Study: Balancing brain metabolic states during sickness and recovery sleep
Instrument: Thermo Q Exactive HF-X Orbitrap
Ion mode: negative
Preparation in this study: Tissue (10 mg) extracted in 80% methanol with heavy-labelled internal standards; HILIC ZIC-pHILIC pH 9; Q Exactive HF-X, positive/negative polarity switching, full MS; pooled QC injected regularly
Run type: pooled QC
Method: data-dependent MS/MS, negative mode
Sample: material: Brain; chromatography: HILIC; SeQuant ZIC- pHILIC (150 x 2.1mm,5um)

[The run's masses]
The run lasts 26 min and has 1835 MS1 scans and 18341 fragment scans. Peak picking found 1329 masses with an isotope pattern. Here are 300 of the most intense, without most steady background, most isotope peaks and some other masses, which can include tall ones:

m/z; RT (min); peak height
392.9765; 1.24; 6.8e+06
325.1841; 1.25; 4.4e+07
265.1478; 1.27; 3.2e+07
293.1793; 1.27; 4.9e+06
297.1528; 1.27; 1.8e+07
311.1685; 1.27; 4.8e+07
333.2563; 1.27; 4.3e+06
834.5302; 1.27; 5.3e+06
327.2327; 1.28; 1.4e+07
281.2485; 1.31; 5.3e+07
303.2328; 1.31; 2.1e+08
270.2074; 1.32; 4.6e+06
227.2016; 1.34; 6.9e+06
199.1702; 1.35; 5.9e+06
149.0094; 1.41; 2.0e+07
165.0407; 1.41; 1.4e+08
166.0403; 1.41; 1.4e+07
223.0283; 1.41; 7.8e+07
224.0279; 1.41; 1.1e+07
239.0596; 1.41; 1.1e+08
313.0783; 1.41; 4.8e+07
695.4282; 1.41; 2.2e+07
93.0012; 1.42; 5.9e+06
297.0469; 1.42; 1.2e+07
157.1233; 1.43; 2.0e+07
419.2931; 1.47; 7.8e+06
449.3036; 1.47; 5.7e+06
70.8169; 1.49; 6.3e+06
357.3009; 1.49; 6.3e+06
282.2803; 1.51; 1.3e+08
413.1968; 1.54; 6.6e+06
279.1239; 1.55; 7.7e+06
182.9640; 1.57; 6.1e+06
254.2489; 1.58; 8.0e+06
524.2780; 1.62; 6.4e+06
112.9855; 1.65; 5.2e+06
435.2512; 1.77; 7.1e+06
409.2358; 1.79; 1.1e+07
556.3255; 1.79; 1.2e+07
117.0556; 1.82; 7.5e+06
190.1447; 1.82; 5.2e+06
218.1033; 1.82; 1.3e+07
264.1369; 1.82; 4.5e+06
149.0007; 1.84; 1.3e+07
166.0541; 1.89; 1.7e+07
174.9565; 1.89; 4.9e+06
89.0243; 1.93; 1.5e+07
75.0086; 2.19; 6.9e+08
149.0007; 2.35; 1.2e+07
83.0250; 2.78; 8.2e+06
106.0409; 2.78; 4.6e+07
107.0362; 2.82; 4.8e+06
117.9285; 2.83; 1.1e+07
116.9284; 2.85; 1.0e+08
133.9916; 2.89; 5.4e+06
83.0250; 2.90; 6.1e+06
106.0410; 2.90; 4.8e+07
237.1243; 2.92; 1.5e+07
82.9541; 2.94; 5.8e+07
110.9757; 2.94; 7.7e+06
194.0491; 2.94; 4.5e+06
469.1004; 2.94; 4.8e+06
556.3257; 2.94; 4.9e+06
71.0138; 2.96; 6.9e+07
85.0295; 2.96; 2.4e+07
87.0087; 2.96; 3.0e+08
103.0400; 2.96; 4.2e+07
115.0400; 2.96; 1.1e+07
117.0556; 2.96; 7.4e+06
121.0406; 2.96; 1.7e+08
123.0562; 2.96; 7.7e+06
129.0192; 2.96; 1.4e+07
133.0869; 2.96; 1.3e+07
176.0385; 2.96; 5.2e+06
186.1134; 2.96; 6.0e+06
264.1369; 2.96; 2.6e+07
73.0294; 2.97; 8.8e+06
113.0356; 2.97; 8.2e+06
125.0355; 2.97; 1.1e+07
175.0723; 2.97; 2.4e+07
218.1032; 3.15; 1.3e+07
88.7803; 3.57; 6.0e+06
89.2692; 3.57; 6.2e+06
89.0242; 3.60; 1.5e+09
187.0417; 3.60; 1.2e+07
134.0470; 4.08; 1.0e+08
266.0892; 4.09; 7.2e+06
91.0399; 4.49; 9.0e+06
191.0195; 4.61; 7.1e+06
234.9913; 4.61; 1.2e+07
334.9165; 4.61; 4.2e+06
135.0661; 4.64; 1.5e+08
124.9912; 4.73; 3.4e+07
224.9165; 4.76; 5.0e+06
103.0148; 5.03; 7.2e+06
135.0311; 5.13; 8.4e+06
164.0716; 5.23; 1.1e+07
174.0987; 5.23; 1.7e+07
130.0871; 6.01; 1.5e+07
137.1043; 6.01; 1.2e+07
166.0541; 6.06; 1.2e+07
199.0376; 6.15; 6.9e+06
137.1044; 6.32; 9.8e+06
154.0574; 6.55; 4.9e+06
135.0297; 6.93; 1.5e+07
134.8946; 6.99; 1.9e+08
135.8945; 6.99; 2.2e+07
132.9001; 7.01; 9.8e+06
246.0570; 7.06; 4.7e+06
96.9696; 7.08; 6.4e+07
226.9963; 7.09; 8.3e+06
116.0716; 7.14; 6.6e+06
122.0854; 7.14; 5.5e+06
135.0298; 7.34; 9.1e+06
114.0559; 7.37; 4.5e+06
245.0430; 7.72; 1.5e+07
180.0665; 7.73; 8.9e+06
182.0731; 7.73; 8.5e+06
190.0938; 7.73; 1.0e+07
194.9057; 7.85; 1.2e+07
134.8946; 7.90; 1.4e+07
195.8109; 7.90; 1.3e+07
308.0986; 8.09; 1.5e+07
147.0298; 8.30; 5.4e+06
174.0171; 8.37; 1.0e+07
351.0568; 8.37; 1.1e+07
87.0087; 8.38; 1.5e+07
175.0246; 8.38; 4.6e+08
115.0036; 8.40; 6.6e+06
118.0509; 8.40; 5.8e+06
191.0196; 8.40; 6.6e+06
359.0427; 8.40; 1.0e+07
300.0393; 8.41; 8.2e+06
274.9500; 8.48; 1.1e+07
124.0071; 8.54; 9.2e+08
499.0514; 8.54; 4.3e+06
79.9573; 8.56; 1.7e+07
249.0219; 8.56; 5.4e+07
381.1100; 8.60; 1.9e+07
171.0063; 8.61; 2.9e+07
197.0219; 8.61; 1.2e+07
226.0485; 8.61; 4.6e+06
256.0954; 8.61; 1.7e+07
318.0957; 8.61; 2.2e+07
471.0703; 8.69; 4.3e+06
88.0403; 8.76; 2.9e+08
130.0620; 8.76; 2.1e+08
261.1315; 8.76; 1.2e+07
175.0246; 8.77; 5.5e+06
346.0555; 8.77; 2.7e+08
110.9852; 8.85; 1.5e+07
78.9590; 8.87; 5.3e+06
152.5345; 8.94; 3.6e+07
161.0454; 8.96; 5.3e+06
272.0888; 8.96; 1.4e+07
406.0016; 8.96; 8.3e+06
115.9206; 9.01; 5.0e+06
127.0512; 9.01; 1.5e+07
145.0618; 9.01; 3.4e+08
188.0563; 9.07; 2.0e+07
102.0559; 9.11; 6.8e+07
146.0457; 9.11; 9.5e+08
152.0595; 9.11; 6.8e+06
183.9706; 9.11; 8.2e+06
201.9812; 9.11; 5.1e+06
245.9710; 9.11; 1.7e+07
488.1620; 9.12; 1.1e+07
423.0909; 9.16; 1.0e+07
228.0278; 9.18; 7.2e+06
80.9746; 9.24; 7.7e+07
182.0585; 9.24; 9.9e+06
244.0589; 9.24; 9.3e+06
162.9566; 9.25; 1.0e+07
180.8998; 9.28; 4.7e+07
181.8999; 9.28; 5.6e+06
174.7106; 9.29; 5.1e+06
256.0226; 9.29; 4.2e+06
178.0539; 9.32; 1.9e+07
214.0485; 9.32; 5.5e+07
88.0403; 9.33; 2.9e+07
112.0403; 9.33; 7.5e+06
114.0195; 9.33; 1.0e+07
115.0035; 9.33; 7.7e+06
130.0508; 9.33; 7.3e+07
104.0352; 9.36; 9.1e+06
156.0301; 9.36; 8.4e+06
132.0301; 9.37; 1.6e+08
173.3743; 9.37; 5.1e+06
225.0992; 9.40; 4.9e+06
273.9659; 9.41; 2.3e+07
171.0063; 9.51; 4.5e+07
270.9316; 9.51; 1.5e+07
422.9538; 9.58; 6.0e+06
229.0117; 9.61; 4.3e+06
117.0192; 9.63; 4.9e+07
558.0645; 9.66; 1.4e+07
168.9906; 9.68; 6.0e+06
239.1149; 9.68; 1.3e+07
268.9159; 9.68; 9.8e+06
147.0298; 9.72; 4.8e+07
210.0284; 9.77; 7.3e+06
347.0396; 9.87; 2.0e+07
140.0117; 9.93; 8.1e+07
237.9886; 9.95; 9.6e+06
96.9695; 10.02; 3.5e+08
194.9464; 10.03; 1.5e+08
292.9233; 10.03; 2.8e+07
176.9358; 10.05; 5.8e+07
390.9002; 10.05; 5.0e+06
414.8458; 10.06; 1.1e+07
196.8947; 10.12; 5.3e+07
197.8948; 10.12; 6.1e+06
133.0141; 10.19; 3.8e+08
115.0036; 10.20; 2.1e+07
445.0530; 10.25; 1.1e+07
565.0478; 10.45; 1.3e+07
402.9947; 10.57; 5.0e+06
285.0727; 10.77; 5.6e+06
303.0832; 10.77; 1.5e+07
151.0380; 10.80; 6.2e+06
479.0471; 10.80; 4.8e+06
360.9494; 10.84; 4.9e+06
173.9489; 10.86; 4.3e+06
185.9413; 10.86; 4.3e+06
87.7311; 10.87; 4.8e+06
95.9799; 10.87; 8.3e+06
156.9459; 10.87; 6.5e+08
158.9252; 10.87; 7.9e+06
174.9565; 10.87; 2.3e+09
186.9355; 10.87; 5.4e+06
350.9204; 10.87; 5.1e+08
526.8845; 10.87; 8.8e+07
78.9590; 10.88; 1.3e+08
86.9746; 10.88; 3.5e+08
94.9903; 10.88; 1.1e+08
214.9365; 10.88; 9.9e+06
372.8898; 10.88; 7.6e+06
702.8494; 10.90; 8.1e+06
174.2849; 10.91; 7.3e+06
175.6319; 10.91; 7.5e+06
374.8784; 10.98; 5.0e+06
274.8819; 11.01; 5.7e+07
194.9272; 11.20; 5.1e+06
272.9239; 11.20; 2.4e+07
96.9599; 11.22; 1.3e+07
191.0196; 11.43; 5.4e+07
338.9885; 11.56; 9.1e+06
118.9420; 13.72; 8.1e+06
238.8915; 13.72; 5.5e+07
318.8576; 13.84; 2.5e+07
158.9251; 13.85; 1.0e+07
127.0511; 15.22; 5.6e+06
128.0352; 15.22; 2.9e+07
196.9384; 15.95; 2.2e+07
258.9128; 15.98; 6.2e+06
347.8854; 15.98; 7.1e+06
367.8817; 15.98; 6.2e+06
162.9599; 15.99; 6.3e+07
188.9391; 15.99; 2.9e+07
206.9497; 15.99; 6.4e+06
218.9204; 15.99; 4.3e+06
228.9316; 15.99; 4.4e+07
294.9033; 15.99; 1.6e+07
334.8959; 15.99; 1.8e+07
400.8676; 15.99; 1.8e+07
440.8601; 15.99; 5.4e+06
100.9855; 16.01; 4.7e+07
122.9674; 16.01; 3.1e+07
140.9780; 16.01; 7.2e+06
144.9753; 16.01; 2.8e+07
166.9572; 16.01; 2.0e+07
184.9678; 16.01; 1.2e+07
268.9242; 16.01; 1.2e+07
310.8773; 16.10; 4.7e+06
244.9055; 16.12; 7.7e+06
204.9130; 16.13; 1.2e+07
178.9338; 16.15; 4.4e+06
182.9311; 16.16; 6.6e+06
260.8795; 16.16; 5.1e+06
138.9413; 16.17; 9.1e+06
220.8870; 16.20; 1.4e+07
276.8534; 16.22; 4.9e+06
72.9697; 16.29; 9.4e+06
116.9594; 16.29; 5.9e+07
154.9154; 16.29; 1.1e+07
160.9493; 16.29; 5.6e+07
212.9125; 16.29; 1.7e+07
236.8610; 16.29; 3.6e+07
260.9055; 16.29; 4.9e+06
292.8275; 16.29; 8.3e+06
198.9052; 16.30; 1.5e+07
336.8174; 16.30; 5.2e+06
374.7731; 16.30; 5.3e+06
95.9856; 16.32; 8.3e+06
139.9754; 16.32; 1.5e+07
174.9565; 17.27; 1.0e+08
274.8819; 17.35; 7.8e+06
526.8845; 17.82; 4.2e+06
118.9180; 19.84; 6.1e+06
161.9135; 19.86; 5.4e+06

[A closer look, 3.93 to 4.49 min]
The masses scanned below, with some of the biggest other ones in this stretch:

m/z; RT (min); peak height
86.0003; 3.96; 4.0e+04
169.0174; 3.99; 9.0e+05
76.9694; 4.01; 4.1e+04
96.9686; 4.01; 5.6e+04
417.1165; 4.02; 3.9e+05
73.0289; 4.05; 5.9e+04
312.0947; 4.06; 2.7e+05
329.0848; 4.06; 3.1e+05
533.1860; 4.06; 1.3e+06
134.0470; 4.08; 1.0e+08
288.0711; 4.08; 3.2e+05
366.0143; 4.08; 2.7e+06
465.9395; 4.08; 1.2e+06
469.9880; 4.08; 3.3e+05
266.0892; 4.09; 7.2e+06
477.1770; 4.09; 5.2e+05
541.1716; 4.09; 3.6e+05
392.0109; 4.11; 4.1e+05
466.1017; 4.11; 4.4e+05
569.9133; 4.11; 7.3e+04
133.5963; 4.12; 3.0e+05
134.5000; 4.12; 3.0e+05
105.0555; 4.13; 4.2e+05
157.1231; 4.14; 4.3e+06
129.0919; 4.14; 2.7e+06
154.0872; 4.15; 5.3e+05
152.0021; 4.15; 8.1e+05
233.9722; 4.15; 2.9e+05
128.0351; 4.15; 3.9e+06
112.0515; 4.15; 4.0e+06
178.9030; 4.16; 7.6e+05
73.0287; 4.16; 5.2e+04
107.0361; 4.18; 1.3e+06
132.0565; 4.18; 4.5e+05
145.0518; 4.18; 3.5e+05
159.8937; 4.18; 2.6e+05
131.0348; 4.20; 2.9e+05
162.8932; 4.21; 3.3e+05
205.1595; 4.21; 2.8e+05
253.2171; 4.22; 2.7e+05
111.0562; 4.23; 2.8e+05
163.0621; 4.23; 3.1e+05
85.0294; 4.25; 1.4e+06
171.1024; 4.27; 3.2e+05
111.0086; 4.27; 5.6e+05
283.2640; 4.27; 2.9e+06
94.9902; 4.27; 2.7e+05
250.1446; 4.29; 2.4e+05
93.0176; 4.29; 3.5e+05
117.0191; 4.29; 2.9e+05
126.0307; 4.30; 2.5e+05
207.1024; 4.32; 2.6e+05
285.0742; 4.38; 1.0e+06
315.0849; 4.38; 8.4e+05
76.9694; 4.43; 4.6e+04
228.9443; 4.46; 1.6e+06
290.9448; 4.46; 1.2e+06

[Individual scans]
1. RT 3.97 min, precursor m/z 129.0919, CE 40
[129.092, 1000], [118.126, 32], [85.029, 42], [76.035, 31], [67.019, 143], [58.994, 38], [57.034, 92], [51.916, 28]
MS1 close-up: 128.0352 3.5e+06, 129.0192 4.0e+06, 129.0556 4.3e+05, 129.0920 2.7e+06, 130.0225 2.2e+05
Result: Ion C7H13O2-, likely [M-H]- of C7H14O2; structure open.
Assigned peaks: 129.092 = C7H13O2- (precursor) | 85.029 = C4H5O2- (loss of C3H8) | 67.019 = C4H3O- | 57.034 = C3H5O- (loss of C4H8O)

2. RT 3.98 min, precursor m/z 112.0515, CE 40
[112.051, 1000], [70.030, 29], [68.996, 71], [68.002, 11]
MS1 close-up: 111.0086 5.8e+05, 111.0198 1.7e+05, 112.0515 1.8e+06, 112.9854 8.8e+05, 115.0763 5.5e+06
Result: Ion formula C4H6N3O-; adduct and structure open.

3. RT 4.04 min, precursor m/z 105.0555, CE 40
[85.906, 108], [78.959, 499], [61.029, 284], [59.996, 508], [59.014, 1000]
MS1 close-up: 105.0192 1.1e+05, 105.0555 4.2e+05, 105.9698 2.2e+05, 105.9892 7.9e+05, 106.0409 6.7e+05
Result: Tentatively Diethylene glycol, OCCOCCO or a related isomer (C4H10O3, [M-H]-).
Assigned peaks: 61.029 = C2H5O2- (loss of C2H4O) | 59.014 = C2H3O2- (loss of C2H6O)
Chance of each structure for C4H10O3 [M-H]-: Diethylene glycol, OCCOCCO, p=0.50 | not listed, p=0.50

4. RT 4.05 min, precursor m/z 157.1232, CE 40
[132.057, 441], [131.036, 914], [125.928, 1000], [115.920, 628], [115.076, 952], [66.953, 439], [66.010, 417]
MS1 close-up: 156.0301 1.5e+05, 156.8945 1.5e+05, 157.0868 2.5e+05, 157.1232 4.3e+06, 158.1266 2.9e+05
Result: Ion formula probably C9H17O2-. Much of the strong signal is not assigned to this ion.

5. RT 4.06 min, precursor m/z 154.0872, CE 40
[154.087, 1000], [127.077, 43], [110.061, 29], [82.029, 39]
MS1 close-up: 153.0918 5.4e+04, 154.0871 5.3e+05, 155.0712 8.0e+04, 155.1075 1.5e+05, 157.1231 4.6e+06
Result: Ion C8H12NO2-, likely [M-H]- of C8H13NO2; structure open.
Assigned peaks: 154.087 = C8H12NO2- (precursor) | 127.077 = C7H11O2- (loss of HCN) | 110.061 = C6H8NO- (loss of C2H4O) | 82.029 = C4H4NO- (loss of C4H8O)

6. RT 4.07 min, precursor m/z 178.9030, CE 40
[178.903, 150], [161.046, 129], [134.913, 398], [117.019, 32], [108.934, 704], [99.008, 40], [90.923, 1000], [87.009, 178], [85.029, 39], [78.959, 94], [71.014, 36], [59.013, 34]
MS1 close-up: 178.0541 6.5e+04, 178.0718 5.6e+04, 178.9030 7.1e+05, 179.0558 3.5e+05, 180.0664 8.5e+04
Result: Reads as inorganic or metal-containing ion.

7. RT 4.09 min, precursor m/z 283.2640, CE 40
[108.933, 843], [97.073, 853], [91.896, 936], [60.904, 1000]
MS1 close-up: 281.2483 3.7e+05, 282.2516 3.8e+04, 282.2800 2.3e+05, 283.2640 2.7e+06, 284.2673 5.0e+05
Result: Ion formula C18H35O2-; adduct and structure open. Much of the strong signal is not assigned to this ion.

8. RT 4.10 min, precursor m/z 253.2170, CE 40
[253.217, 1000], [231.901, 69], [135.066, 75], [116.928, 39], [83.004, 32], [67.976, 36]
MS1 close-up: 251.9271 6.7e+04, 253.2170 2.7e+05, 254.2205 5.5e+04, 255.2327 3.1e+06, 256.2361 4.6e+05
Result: Ion formula C16H29O2-; adduct and structure open.

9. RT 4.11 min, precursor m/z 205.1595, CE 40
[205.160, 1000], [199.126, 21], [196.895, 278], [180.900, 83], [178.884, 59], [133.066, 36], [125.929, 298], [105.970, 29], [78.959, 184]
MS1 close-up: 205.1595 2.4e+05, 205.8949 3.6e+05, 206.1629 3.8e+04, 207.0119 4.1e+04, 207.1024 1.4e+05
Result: Ion formula probably C14H21O-. This spectrum alone may not be enough to confirm it.

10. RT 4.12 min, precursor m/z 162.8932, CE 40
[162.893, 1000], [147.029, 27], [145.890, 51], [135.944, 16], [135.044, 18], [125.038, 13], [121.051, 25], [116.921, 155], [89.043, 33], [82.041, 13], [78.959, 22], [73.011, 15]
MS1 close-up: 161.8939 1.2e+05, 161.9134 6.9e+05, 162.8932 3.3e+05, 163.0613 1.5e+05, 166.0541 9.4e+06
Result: No annotation. The spectrum may be mixed.

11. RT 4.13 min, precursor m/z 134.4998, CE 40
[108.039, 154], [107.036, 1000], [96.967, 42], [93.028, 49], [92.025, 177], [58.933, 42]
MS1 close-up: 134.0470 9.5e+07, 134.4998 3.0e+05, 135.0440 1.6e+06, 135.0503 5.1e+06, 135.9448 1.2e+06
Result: No annotation. The spectrum may be mixed.

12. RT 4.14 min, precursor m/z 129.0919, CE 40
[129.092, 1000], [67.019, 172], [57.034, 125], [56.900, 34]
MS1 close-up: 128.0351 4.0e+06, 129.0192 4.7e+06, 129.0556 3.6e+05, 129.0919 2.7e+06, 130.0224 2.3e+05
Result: Ion C7H13O2-, likely [M-H]- of C7H14O2; structure open. The spectrum may be mixed.
Assigned peaks: 129.092 = C7H13O2- (precursor) | 67.019 = C4H3O- | 57.034 = C3H5O- (loss of C4H8O)

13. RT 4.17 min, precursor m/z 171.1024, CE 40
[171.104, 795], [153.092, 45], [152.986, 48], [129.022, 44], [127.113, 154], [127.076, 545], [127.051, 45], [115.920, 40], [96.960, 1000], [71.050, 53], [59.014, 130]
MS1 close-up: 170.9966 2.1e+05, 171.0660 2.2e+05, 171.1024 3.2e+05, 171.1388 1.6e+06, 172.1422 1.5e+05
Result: Ion formula probably C9H15O3-. The spectrum may be mixed.

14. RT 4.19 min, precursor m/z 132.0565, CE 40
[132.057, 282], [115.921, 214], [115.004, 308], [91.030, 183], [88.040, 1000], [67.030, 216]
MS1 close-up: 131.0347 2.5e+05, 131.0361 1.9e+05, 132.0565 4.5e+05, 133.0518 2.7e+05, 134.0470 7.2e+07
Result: Ion formula C7H6N3-; adduct and structure open. This scan alone may not settle the call. Much of the strong signal is not assigned to this ion.

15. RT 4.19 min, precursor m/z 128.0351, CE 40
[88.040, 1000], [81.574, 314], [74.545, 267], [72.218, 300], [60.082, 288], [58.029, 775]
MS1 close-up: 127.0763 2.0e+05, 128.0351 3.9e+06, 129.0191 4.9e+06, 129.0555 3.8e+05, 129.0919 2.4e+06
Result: Ion formula C5H6NO3-; adduct and structure open.
Assigned peaks: 58.029 = C2H4NO- (loss of C3H2O2)

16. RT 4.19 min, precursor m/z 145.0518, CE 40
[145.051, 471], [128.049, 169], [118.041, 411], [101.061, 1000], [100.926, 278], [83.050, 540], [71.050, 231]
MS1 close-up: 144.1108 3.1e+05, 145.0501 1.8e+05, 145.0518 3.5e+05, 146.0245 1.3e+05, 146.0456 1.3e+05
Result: Ion formula C6H9O4-; adduct and structure open.
Assigned peaks: 145.051 = C6H9O4- (precursor) | 101.061 = C5H9O2- (loss of CO2) | 83.050 = C5H7O- (loss of CH2O3) | 71.050 = C4H7O- (loss of C2H2O3)

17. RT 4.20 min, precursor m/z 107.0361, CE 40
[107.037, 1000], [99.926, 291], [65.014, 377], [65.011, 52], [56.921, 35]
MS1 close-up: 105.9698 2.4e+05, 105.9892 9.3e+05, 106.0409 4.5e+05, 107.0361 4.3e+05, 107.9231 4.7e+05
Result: Ion C4H3N4-, likely [M-H]- of C4H4N4; structure open.
Assigned peaks: 107.037 = C4H3N4- (precursor) | 65.014 = C3HN2- (loss of CH2N2)

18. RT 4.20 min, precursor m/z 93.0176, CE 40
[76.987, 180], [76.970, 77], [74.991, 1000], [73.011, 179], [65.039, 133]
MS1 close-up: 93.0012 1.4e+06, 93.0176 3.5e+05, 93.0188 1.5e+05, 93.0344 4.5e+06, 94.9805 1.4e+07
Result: Unknown. The spectrum may be mixed.

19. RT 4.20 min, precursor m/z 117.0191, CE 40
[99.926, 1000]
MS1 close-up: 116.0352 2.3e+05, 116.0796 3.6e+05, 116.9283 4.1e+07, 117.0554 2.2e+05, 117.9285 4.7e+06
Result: Ion formula C4H5O4-; adduct and structure open. The spectrum may be mixed.

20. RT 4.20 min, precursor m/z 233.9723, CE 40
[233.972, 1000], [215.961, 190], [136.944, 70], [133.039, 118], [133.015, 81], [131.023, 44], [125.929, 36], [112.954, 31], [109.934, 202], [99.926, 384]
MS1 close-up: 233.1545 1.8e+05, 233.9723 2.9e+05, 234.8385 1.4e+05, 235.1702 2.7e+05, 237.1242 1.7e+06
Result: Reads as inorganic or metal-containing ion.

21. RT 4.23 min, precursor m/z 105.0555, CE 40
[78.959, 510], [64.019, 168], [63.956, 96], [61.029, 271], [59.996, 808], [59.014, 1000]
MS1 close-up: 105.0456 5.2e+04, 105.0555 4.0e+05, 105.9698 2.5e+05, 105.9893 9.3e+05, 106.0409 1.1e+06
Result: Tentatively Diethylene glycol, OCCOCCO or a related isomer (C4H10O3, [M-H]-).

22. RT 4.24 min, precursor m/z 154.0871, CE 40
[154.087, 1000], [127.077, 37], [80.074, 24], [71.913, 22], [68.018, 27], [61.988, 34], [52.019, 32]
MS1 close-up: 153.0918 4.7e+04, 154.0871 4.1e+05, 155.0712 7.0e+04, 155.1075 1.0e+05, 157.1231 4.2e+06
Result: Ion formula C8H12NO2-; adduct and structure open.

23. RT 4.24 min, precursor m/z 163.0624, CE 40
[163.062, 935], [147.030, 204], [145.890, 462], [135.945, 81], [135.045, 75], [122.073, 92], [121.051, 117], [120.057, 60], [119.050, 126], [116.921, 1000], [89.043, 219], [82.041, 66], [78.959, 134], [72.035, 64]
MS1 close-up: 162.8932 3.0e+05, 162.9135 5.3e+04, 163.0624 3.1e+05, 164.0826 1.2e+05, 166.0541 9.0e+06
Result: Fragments with one fitting formula: 147.030 C5H7O5-, 121.051 C5H5N4-, 120.057 C6H6N3-, 82.041 C3H4N3-. The spectrum may be mixed.

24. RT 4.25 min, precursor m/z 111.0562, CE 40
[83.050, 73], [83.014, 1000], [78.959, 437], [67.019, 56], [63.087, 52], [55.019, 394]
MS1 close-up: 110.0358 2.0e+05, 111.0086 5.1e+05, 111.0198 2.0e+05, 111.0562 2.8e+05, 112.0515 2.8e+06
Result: Fragments with one fitting formula: 83.050 C5H7O-, 67.019 C4H3O-, 55.019 C3H3O-. The spectrum may be mixed.

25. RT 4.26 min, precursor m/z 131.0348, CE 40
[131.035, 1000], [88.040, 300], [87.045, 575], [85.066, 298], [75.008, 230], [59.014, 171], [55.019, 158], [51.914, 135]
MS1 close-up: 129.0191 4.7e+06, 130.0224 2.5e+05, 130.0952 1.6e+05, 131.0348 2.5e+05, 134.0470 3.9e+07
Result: Ion formula C5H7O4-; adduct and structure open.
Assigned peaks: 131.035 = C5H7O4- (precursor) | 87.045 = C4H7O2- (loss of CO2) | 75.008 = C2H3O3- (loss of C3H4O) | 59.014 = C2H3O2- (loss of C3H4O2) | 55.019 = C3H3O- (loss of C2H4O3)

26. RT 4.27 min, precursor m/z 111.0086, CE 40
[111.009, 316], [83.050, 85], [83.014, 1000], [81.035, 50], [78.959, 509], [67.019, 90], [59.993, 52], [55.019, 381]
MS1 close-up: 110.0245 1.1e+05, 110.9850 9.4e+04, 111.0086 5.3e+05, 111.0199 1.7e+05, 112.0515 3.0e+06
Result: Ion C5H3O3-, likely [M-H]- of C5H4O3; structure open.
Assigned peaks: 111.009 = C5H3O3- (precursor) | 83.014 = C4H3O2- (loss of CO) | 67.019 = C4H3O- (loss of CO2) | 55.019 = C3H3O- (loss of C2O2)

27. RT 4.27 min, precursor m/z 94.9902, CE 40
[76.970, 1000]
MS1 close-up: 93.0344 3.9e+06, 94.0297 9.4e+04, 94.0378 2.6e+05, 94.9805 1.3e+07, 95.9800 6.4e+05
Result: Ion formula probably CH4O3P-. Much of the strong signal is not assigned to this ion. The spectrum may be mixed.

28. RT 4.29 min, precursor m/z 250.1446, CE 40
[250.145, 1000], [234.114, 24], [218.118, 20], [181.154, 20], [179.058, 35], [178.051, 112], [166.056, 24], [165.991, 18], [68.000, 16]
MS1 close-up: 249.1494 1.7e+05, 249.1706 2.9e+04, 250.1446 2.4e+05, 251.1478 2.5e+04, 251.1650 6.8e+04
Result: Ion C14H20NO3-, likely [M-H]- of C14H21NO3; structure open.
Assigned peaks: 250.145 = C14H20NO3- (precursor) | 234.114 = C13H16NO3- (loss of CH4) | 218.118 = C13H16NO2- (loss of CH4O) | 179.058 = C9H9NO3-• | 178.051 = C9H8NO3- (loss of C5H12)

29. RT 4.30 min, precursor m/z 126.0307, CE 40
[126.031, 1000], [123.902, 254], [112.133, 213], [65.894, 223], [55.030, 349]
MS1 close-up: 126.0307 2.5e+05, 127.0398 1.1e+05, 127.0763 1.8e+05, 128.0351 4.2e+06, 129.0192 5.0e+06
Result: Ion C4H4N3O2-, likely [M-H]- of C4H5N3O2; structure open.

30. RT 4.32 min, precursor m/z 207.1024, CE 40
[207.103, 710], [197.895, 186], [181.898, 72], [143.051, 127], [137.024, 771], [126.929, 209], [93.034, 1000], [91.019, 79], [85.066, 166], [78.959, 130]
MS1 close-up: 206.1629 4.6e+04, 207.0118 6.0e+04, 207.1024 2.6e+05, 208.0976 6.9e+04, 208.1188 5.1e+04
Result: Ion C12H15O3-, likely [M-H]- of C12H16O3; structure open.
Assigned peaks: 207.103 = C12H15O3- (precursor) | 143.051 = C10H7O- | 137.024 = C7H5O3- (loss of C5H10) | 93.034 = C6H5O- | 85.066 = C5H9O-
Chance of each structure for C12H16O3 [M-H]-: Isoamyl salicylate, CC(C)CCOC(=O)c1ccccc1O, p=0.32 | Amyl salicylate, CCCCCOC(=O)c1ccccc1O, p=0.21 | 2-methylbutyl 2-hydroxybenzoate, CCC(C)COC(=O)c1ccccc1O, p=0.04 | not listed, p=0.43

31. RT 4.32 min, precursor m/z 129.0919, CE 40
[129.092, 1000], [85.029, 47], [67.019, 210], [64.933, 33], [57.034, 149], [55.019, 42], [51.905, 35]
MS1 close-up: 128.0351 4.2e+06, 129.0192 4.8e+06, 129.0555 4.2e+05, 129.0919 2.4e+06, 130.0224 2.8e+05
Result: Ion C7H13O2-, likely [M-H]- of C7H14O2; structure open.
Assigned peaks: 129.092 = C7H13O2- (precursor) | 85.029 = C4H5O2- (loss of C3H8) | 67.019 = C4H3O- | 57.034 = C3H5O- (loss of C4H8O) | 55.019 = C3H3O- (loss of C4H10O)

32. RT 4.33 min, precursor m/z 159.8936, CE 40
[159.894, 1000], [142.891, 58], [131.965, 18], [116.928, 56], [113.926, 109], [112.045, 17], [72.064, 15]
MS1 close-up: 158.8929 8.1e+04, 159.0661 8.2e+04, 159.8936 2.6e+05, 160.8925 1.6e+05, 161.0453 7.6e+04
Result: Reads as inorganic or metal-containing ion.

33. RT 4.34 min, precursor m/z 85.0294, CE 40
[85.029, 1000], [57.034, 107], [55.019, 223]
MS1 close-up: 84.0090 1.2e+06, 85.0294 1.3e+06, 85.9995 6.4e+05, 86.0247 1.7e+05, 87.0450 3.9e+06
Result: Ion C4H5O2-, likely [M-H]- of C4H6O2; structure open.
Assigned peaks: 85.029 = C4H5O2- (precursor) | 57.034 = C3H5O- (loss of CO) | 55.019 = C3H3O- (loss of CH2O)
Chance of each structure for C4H6O2 [M-H]-: Methacrylic acid, C=C(C)C(=O)O, p=0.33 | Crotonic acid, CC=CC(=O)O, p=0.14 | not listed, p=0.53

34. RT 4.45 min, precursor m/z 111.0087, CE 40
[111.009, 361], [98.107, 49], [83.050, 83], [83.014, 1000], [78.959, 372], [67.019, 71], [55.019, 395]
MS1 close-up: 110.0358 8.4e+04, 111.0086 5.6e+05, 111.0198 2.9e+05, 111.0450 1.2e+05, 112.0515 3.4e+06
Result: Ion C5H3O3-, likely [M-H]- of C5H4O3; structure open.
Assigned peaks: 111.009 = C5H3O3- (precursor) | 83.014 = C4H3O2- (loss of CO) | 67.019 = C4H3O- (loss of CO2) | 55.019 = C3H3O- (loss of C2O2)
Chance of each structure for C5H4O3 [M-H]-: 2-hydroxyfuran-3-carbaldehyde, O=Cc1ccoc1O, p=0.07 | 4-hydroxyfuran-2-carbaldehyde, O=Cc1cc(O)co1, p=0.06 | 3-hydroxyfuran-2-carbaldehyde, O=Cc1occc1O, p=0.06 | 3-hydroxy-2H-pyran-2-one, O=c1occcc1O, p=0.06 | 5-hydroxycyclopent-3-ene-1,2-dione, O=C1C=CC(O)C1=O (in silico), p=0.03 | not listed, p=0.72

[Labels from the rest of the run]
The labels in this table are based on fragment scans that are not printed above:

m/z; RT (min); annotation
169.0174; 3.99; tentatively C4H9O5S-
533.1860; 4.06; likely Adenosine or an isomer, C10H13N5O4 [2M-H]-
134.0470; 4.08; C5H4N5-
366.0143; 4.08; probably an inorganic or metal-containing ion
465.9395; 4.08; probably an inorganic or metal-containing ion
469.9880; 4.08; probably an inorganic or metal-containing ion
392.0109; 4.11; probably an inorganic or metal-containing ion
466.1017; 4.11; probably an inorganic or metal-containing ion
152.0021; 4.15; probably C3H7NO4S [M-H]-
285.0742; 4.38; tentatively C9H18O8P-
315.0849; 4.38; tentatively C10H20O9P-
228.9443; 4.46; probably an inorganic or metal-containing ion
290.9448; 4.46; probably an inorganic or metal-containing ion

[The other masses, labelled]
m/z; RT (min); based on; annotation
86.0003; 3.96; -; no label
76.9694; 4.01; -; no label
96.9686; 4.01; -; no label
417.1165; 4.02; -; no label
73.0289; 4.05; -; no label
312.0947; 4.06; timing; probably [M+HCOO]- of the molecule that gives 533.1860 (likely Adenosine or an isomer)
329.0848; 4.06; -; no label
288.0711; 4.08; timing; probably [M+Na-2H]- of the molecule that gives 533.1860 (likely Adenosine or an isomer)
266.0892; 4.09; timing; probably [M-H]- of the molecule that gives 533.1860 (likely Adenosine or an isomer)
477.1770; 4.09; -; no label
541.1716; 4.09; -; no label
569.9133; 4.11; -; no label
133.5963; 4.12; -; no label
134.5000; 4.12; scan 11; no label
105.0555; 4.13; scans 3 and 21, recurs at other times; tentatively Diethylene glycol or an isomer, C4H10O3 [M-H]-, usually a lab contaminant (perhaps background, or a peak's tail)
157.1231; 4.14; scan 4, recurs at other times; tentatively C9H17O2- (the spectrum may be mixed) (perhaps background, or a peak's tail)
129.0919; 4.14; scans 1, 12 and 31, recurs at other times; probably C7H14O2 [M-H]- (perhaps background, or a peak's tail)
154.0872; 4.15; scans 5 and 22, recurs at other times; probably C8H13NO2 [M-H]- (perhaps background, or a peak's tail)
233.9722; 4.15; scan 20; probably an inorganic or metal-containing ion
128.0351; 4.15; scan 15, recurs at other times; C5H6NO3- (perhaps background, or a peak's tail)
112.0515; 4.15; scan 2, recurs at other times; probably C4H6N3O- (perhaps background, or a peak's tail)
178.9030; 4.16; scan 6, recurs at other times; probably an inorganic or metal-containing ion (perhaps background, or a peak's tail)
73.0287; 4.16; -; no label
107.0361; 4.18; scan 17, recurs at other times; probably C4H4N4 [M-H]- (perhaps background, or a peak's tail)
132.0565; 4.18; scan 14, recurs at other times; probably C7H6N3- (the spectrum may be mixed) (perhaps background, or a peak's tail)
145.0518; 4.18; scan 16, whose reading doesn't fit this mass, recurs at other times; no label (perhaps background, or a peak's tail)
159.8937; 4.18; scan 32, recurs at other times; probably an inorganic or metal-containing ion (perhaps background, or a peak's tail)
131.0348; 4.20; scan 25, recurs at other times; C5H7O4- (perhaps background, or a peak's tail)
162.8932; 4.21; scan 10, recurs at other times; no label (perhaps background, or a peak's tail)
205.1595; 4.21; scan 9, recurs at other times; tentatively C14H21O- (perhaps background, or a peak's tail)
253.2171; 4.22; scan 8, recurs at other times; probably C16H29O2- (perhaps background, or a peak's tail)
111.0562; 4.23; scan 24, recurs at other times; no label (perhaps background, or a peak's tail)
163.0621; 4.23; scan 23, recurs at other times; no label (perhaps background, or a peak's tail)
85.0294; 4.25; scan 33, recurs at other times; probably C4H6O2 [M-H]- (perhaps background, or a peak's tail)
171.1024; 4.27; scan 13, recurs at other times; tentatively C9H15O3- (the spectrum may be mixed) (perhaps background, or a peak's tail)
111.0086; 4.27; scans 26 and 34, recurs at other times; probably C5H4O3 [M-H]- (perhaps background, or a peak's tail)
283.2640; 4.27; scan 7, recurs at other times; probably C18H35O2- (the spectrum may be mixed) (perhaps background, or a peak's tail)
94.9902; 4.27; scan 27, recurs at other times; tentatively CH4O3P- (the spectrum may be mixed) (perhaps background, or a peak's tail)
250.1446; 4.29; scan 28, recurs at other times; probably C14H21NO3 [M-H]- (perhaps background, or a peak's tail)
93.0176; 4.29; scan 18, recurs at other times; no label (perhaps background, or a peak's tail)
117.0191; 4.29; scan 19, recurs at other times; probably C4H5O4- (the spectrum may be mixed) (perhaps background, or a peak's tail)
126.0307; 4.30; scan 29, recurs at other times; probably C4H5N3O2 [M-H]- (perhaps background, or a peak's tail)
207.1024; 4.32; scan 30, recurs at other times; probably C12H16O3 [M-H]- (perhaps background, or a peak's tail)
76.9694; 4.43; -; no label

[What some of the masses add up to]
- At 4.06 min, 4 masses probably come from one molecule, likely Adenosine or an isomer (C10H13N5O4): 533.1860 [2M-H]-, 266.0892 [M-H]-, 312.0947 [M+HCOO]- and 288.0711 [M+Na-2H]-.